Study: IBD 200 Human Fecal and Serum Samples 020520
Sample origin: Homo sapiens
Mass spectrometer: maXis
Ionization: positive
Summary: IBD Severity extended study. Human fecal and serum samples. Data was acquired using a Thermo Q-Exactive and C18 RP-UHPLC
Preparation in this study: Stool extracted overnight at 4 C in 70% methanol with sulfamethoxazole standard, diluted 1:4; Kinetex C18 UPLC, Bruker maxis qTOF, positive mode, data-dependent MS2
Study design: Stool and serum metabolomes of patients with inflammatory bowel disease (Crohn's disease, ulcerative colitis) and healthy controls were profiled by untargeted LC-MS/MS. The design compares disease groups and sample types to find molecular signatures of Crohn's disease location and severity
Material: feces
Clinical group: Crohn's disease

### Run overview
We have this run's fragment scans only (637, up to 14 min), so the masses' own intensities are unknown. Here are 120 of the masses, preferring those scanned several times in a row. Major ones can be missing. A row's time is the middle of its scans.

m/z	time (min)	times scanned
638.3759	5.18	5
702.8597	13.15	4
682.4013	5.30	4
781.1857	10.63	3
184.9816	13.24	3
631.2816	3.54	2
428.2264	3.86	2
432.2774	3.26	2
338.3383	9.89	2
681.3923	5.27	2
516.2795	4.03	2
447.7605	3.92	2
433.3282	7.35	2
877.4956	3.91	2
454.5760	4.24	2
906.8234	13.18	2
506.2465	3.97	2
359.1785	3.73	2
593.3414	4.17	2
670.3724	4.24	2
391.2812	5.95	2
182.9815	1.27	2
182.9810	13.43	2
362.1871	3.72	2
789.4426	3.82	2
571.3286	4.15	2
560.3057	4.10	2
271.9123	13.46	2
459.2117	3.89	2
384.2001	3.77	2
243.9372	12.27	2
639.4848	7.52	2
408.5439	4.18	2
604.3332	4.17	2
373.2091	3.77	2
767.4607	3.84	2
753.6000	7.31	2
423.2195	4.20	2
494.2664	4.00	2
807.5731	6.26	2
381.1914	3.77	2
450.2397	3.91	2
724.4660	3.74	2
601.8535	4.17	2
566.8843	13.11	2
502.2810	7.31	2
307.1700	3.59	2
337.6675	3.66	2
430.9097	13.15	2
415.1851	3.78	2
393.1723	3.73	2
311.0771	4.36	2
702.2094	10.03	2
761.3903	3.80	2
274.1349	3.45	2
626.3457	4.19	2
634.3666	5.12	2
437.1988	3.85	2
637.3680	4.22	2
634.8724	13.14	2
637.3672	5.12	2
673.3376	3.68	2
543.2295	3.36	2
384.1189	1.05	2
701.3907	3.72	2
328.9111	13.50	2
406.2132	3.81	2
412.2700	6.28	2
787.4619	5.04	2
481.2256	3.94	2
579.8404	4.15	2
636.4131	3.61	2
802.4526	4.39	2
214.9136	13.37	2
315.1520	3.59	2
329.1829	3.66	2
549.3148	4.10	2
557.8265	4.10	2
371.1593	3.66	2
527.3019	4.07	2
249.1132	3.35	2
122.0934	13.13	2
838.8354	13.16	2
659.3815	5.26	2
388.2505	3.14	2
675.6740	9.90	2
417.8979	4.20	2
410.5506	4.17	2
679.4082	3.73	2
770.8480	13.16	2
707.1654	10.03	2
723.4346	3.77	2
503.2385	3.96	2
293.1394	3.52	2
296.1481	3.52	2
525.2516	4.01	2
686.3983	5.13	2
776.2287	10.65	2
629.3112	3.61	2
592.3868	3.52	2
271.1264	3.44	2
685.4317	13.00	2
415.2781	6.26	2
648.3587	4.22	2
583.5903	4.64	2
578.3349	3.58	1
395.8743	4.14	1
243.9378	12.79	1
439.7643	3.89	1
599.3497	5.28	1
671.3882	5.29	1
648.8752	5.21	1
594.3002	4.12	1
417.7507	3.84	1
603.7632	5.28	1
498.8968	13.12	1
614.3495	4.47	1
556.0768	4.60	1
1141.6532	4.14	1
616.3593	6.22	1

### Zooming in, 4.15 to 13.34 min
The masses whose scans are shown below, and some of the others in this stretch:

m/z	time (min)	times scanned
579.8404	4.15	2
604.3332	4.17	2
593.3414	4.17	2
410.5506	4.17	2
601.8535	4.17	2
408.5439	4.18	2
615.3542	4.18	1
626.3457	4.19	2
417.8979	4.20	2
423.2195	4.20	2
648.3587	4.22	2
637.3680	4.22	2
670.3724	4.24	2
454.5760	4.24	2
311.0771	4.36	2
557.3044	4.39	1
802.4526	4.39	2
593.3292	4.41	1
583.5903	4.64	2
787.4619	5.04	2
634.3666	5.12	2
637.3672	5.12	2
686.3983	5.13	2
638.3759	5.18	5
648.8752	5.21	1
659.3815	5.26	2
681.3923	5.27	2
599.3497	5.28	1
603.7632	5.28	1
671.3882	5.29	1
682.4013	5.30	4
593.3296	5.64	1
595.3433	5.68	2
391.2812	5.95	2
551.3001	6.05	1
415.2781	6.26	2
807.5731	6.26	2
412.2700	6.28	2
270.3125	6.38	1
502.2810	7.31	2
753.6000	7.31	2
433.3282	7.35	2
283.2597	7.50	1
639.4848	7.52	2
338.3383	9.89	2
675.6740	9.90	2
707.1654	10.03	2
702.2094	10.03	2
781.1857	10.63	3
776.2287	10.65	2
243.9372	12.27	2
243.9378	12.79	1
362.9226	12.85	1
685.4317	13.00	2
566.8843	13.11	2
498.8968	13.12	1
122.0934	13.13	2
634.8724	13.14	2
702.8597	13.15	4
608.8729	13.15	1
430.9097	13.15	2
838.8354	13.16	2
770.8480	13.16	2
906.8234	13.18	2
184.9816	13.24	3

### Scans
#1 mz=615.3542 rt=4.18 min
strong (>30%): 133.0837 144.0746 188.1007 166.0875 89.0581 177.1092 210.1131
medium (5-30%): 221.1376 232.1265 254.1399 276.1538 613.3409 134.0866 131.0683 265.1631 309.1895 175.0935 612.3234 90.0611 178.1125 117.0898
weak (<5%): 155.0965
Composition C33H52NaO9+; not identified further. Another ion of the same compound would help confirm this. Some main peaks are unassigned, so the spectrum may be mixed.

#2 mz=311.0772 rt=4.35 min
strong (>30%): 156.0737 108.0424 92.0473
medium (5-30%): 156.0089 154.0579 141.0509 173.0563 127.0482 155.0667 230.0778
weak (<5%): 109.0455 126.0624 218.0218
[M+H]+ of C12H14N4O4S, probably Sulfadimethoxine, COc1cc(NS(=O)(=O)c2ccc(N)cc2)nc(OC)n1.
Ranked candidates for C12H14N4O4S [M+H]+:
- 77% Sulfadimethoxine, COc1cc(NS(=O)(=O)c2ccc(N)cc2)nc(OC)n1
- 9% sulphamoprine, COc1cc(OC)nc(NS(=O)(=O)c2ccc(N)cc2)n1
- 5% Sulfadoxine, COc1ncnc(NS(=O)(=O)c2ccc(N)cc2)c1OC
- 9% something else
Annotated peaks:
- 173.0563 C6H9N2O4+

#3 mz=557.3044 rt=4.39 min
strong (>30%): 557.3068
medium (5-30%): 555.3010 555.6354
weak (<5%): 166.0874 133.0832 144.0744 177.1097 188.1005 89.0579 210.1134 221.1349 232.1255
Best ion formula, uncertain: C30H46NaO8+.

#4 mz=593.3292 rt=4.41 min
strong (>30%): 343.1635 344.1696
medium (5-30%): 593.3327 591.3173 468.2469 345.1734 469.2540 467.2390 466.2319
Best ion formula, uncertain: C33H45N4O6+. A better scan would help confirm this.
Annotated peaks:
- 467.2390 C28H35O6+
- 468.2469 C26H34N3O5+
- 469.2540 C28H37O6+
- 593.3327 precursor

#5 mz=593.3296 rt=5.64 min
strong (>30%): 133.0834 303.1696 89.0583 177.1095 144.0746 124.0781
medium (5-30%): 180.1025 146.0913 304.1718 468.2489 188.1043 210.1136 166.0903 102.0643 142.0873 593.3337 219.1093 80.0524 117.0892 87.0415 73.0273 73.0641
Likely formula C33H44N4O6 ([M+H]+, ion C33H45N4O6+). A better scan would help confirm this.
Ranked candidates for C33H44N4O6 [M+H]+:
- 45% Urobilinogen, CCC1=C(C)C(Cc2[nH]c(Cc3[nH]c(CC4NC(=O)C(C)=C4CC)c(C)c3CCC(=O)O)c(CCC(=O)O)c2C)NC1=O
- 4% CCC1=C(C)C(Cc2[nH]c(Cc3[nH]c(CC4NC(=O)C(CC)=C4C)c(C)c3CCC(=O)O)c(CCC(=O)O)c2C)NC1=O
- 51% something else
Annotated peaks:
- 73.0273 C3H5O2+
- 73.0641 C4H9O+
- 102.0643 C3H8N3O+
- 142.0873 C7H12NO2+
- 146.0913 C5H12N3O2+
- 180.1025 C10H14NO2+
- 219.1093 C7H15N4O4+
- 593.3337 precursor

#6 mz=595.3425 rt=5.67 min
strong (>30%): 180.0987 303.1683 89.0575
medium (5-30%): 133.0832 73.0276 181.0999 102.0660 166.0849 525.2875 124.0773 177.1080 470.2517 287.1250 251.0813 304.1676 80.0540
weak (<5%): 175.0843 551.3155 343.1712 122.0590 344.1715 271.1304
Best ion formula, uncertain: C33H45N4O6+. What was isolated is the M+2 isotope of that ion.

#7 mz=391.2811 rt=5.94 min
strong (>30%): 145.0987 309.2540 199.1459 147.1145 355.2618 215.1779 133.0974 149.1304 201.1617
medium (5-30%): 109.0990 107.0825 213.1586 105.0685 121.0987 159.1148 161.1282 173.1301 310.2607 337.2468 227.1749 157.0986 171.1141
Tentatively 12-Ketolithocholic acid, CC(CCC(=O)O)C1CCC2C3CCC4CC(O)CCC4(C)C3CC(=O)C12C (C24H38O4, [M+H]+). Some main peaks are unassigned, so the spectrum may be mixed.

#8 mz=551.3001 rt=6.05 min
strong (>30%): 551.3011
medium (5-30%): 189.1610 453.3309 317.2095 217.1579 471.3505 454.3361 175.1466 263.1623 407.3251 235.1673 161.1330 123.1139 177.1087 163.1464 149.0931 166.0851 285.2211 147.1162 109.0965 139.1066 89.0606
Likely formula C30H46O7S ([M+H]+, ion C30H47O7S+).
Ranked candidates for C30H46O7S [M+H]+:
- 20% CC1(C(=O)O)CCC2(C)CCC3(C)C(=CC(=O)C4C5(C)CCC(OS(=O)(=O)O)C(C)(C)C5CCC43C)C2C1 (in silico)
- 80% something else
Annotated peaks:
- 147.1162 C11H15+
- 161.1330 C12H17+
- 163.1464 C12H19+
- 175.1466 C13H19+
- 217.1579 C15H21O+
- 235.1673 C15H23O2+
- 263.1623 C16H23O3+
- 317.2095 C20H29O3+
- 453.3309 C30H45O3+ (loss of H2O4S)
- 471.3505 C30H47O4+ (loss of SO3)
- 551.3011 precursor

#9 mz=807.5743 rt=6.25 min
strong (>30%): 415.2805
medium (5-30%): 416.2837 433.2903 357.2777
Best ion formula, uncertain: C48H80NaO8+. A better scan would help confirm this.

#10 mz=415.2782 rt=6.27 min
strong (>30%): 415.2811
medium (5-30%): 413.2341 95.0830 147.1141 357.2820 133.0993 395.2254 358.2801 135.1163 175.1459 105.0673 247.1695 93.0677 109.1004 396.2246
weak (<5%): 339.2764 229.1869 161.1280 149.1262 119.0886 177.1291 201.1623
Best ion formula, uncertain: C24H40NaO4+.
Annotated peaks:
- 135.1163 C10H15+
- 177.1291 C12H17O+
- 357.2820 C24H37O2+
- 415.2811 precursor

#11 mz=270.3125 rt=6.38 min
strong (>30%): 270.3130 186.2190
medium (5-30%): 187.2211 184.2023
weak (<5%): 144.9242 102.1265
Composition C18H40N+; not identified further.

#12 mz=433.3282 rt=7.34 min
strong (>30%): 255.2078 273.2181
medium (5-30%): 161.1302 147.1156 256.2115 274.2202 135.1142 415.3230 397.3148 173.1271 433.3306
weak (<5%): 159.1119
[M+H]+ of C27H44O4; a weak lead is Barbourgenin, CC1C2C(CC3C4CCC5CC(O)CCC5(C)C4CCC32C)OC12CCC(CO)CO2 or something close to it.
Annotated peaks:
- 147.1156 C11H15+
- 255.2078 C19H27+
- 273.2181 C19H29O+
- 415.3230 C27H43O3+ (loss of H2O)
- 433.3306 precursor

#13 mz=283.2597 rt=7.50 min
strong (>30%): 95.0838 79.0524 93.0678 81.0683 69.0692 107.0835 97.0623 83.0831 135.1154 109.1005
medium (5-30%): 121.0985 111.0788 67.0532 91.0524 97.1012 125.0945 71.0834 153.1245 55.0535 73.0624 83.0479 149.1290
Best ion formula, uncertain: C18H35O2+.
Annotated peaks:
- 55.0535 C4H7+
- 67.0532 C5H7+
- 69.0692 C5H9+
- 79.0524 C6H7+
- 81.0683 C6H9+
- 83.0479 C5H7O+
- 91.0524 C7H7+
- 95.0838 C7H11+
- 97.1012 C7H13+
- 109.1005 C8H13+
- 111.0788 C7H11O+
- 125.0945 C8H13O+
- 135.1154 C10H15+

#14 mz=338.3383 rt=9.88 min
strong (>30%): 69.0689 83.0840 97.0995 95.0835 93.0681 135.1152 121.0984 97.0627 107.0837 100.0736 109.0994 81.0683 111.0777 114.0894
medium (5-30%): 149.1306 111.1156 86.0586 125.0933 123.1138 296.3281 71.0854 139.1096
Best ion formula, uncertain: C22H44NO+.
Annotated peaks:
- 69.0689 C5H9+
- 71.0854 C5H11+
- 81.0683 C6H9+
- 83.0840 C6H11+
- 86.0586 C4H8NO+
- 93.0681 C7H9+
- 97.0995 C7H13+
- 107.0837 C8H11+
- 109.0994 C8H13+
- 111.1156 C8H15+
- 114.0894 C6H12NO+
- 135.1152 C10H15+
- 149.1306 C11H17+
- 296.3281 C20H42N+ (loss of C2H2O)

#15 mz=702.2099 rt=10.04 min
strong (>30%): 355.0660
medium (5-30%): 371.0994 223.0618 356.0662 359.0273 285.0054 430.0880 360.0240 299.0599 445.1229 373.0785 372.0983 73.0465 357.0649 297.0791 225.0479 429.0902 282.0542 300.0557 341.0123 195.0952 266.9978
Likely siloxane background ion.

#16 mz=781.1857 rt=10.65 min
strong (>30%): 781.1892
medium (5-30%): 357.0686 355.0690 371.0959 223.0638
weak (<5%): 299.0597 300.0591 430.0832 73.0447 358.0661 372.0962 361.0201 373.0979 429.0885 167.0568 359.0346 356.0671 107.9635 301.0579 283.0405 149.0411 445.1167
Likely siloxane background ion. A better scan would help confirm this.

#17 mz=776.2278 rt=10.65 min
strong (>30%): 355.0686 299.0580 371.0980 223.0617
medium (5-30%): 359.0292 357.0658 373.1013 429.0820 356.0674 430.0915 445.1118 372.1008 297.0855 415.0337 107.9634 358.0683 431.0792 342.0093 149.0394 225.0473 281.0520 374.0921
Likely siloxane background ion.

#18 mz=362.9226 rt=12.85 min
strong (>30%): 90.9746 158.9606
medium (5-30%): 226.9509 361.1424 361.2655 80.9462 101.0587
Likely salt cluster ion.

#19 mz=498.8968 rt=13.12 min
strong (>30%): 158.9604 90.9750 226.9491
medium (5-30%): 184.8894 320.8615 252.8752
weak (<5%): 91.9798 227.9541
Likely salt cluster ion.

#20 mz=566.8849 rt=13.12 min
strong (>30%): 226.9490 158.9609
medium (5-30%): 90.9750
Likely salt cluster ion.

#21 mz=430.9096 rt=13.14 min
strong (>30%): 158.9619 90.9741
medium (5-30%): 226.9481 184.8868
Likely salt cluster ion: C6H6O12Na7+.

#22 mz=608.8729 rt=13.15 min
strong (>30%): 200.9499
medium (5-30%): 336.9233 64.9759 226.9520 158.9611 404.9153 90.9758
Likely inorganic or metal-containing ion.

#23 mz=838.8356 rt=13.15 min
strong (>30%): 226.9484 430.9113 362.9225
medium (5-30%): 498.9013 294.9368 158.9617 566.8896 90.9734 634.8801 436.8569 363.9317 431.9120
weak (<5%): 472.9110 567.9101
Likely salt cluster ion.

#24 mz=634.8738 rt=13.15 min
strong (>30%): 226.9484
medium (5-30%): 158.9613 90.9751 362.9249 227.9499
Likely salt cluster ion.

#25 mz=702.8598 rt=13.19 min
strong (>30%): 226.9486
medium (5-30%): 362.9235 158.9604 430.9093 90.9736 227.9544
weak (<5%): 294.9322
Likely salt cluster ion.

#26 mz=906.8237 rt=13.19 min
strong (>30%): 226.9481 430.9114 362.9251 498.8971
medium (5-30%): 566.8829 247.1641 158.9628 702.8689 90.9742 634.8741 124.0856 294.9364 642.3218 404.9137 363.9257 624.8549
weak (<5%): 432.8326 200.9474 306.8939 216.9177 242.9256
Likely salt cluster ion.

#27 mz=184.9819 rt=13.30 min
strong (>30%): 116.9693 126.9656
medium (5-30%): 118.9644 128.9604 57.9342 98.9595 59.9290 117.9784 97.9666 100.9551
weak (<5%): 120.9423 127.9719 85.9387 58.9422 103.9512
Likely inorganic or metal-containing ion.

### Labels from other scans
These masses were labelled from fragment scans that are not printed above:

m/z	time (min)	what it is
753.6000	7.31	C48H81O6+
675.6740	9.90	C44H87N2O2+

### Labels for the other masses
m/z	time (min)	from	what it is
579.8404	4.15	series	probably an ethoxylated polymer, in a series with steps of C2H4O
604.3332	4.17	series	probably an ethoxylated polymer, in a series with steps of C2H4O
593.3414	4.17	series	probably an ethoxylated polymer, in a series with steps of C2H4O
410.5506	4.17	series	probably an ethoxylated polymer, in a series with steps of C2H4O
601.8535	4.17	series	probably an ethoxylated polymer, in a series with steps of C2H4O
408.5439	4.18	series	probably an ethoxylated polymer, in a series with steps of C2H4O
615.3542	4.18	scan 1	probably C33H52NaO9+ (the spectrum may be mixed), in a PEG-type series, so probably a contaminant
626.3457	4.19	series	probably an ethoxylated polymer, in a series with steps of C2H4O
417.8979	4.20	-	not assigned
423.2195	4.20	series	probably an ethoxylated polymer, in a series with steps of C2H4O
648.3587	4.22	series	probably an ethoxylated polymer, in a series with steps of C2H4O
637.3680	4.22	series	probably an ethoxylated polymer, in a series with steps of C2H4O
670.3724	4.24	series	probably an ethoxylated polymer, in a series with steps of C2H4O
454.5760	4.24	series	probably an ethoxylated polymer, in a series with steps of C2H4O
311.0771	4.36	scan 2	likely Sulfadimethoxine, C12H14N4O4S [M+H]+, often an added standard
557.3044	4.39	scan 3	tentatively C30H46NaO8+
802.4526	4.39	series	probably an ethoxylated polymer, in a series with steps of C2H4O
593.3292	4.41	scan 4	tentatively C33H45N4O6+
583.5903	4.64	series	probably an ethoxylated polymer, in a series with steps of C2H4O
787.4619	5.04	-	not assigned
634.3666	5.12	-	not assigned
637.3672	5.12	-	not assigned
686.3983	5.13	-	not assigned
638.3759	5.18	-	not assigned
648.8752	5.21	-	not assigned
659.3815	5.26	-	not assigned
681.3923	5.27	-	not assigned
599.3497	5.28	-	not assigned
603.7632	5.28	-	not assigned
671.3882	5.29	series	probably an ethoxylated polymer, in a series with steps of C2H4O
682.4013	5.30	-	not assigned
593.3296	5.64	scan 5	probably C33H44N4O6 [M+H]+
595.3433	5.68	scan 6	perhaps an isotope peak of C33H45N4O6+
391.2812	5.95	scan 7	tentatively 12-Ketolithocholic acid, C24H38O4 [M+H]+ (the spectrum may be mixed)
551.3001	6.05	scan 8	probably C30H46O7S [M+H]+
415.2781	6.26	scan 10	tentatively C24H40NaO4+
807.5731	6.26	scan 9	tentatively C48H80NaO8+
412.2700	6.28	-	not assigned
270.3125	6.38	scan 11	probably C18H40N+
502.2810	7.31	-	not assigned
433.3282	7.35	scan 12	tentatively Barbourgenin or an isomer, C27H44O4 [M+H]+
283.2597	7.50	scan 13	tentatively C18H35O2+
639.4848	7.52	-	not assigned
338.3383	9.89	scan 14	tentatively C22H44NO+
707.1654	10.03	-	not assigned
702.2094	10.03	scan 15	probably a siloxane background ion
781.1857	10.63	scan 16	probably a siloxane background ion
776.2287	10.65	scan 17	probably a siloxane background ion
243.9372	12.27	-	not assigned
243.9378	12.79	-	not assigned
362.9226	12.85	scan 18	probably a salt cluster ion
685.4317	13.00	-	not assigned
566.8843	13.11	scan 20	probably a salt cluster ion
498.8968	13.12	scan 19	probably a salt cluster ion
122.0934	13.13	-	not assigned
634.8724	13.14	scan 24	probably a salt cluster ion
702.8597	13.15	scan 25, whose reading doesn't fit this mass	not assigned
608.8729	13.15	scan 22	probably an inorganic or metal-containing ion
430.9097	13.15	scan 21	probably a salt cluster ion
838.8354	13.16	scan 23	probably a salt cluster ion
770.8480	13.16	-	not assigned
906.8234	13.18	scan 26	probably a salt cluster ion
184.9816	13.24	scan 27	probably an inorganic or metal-containing ion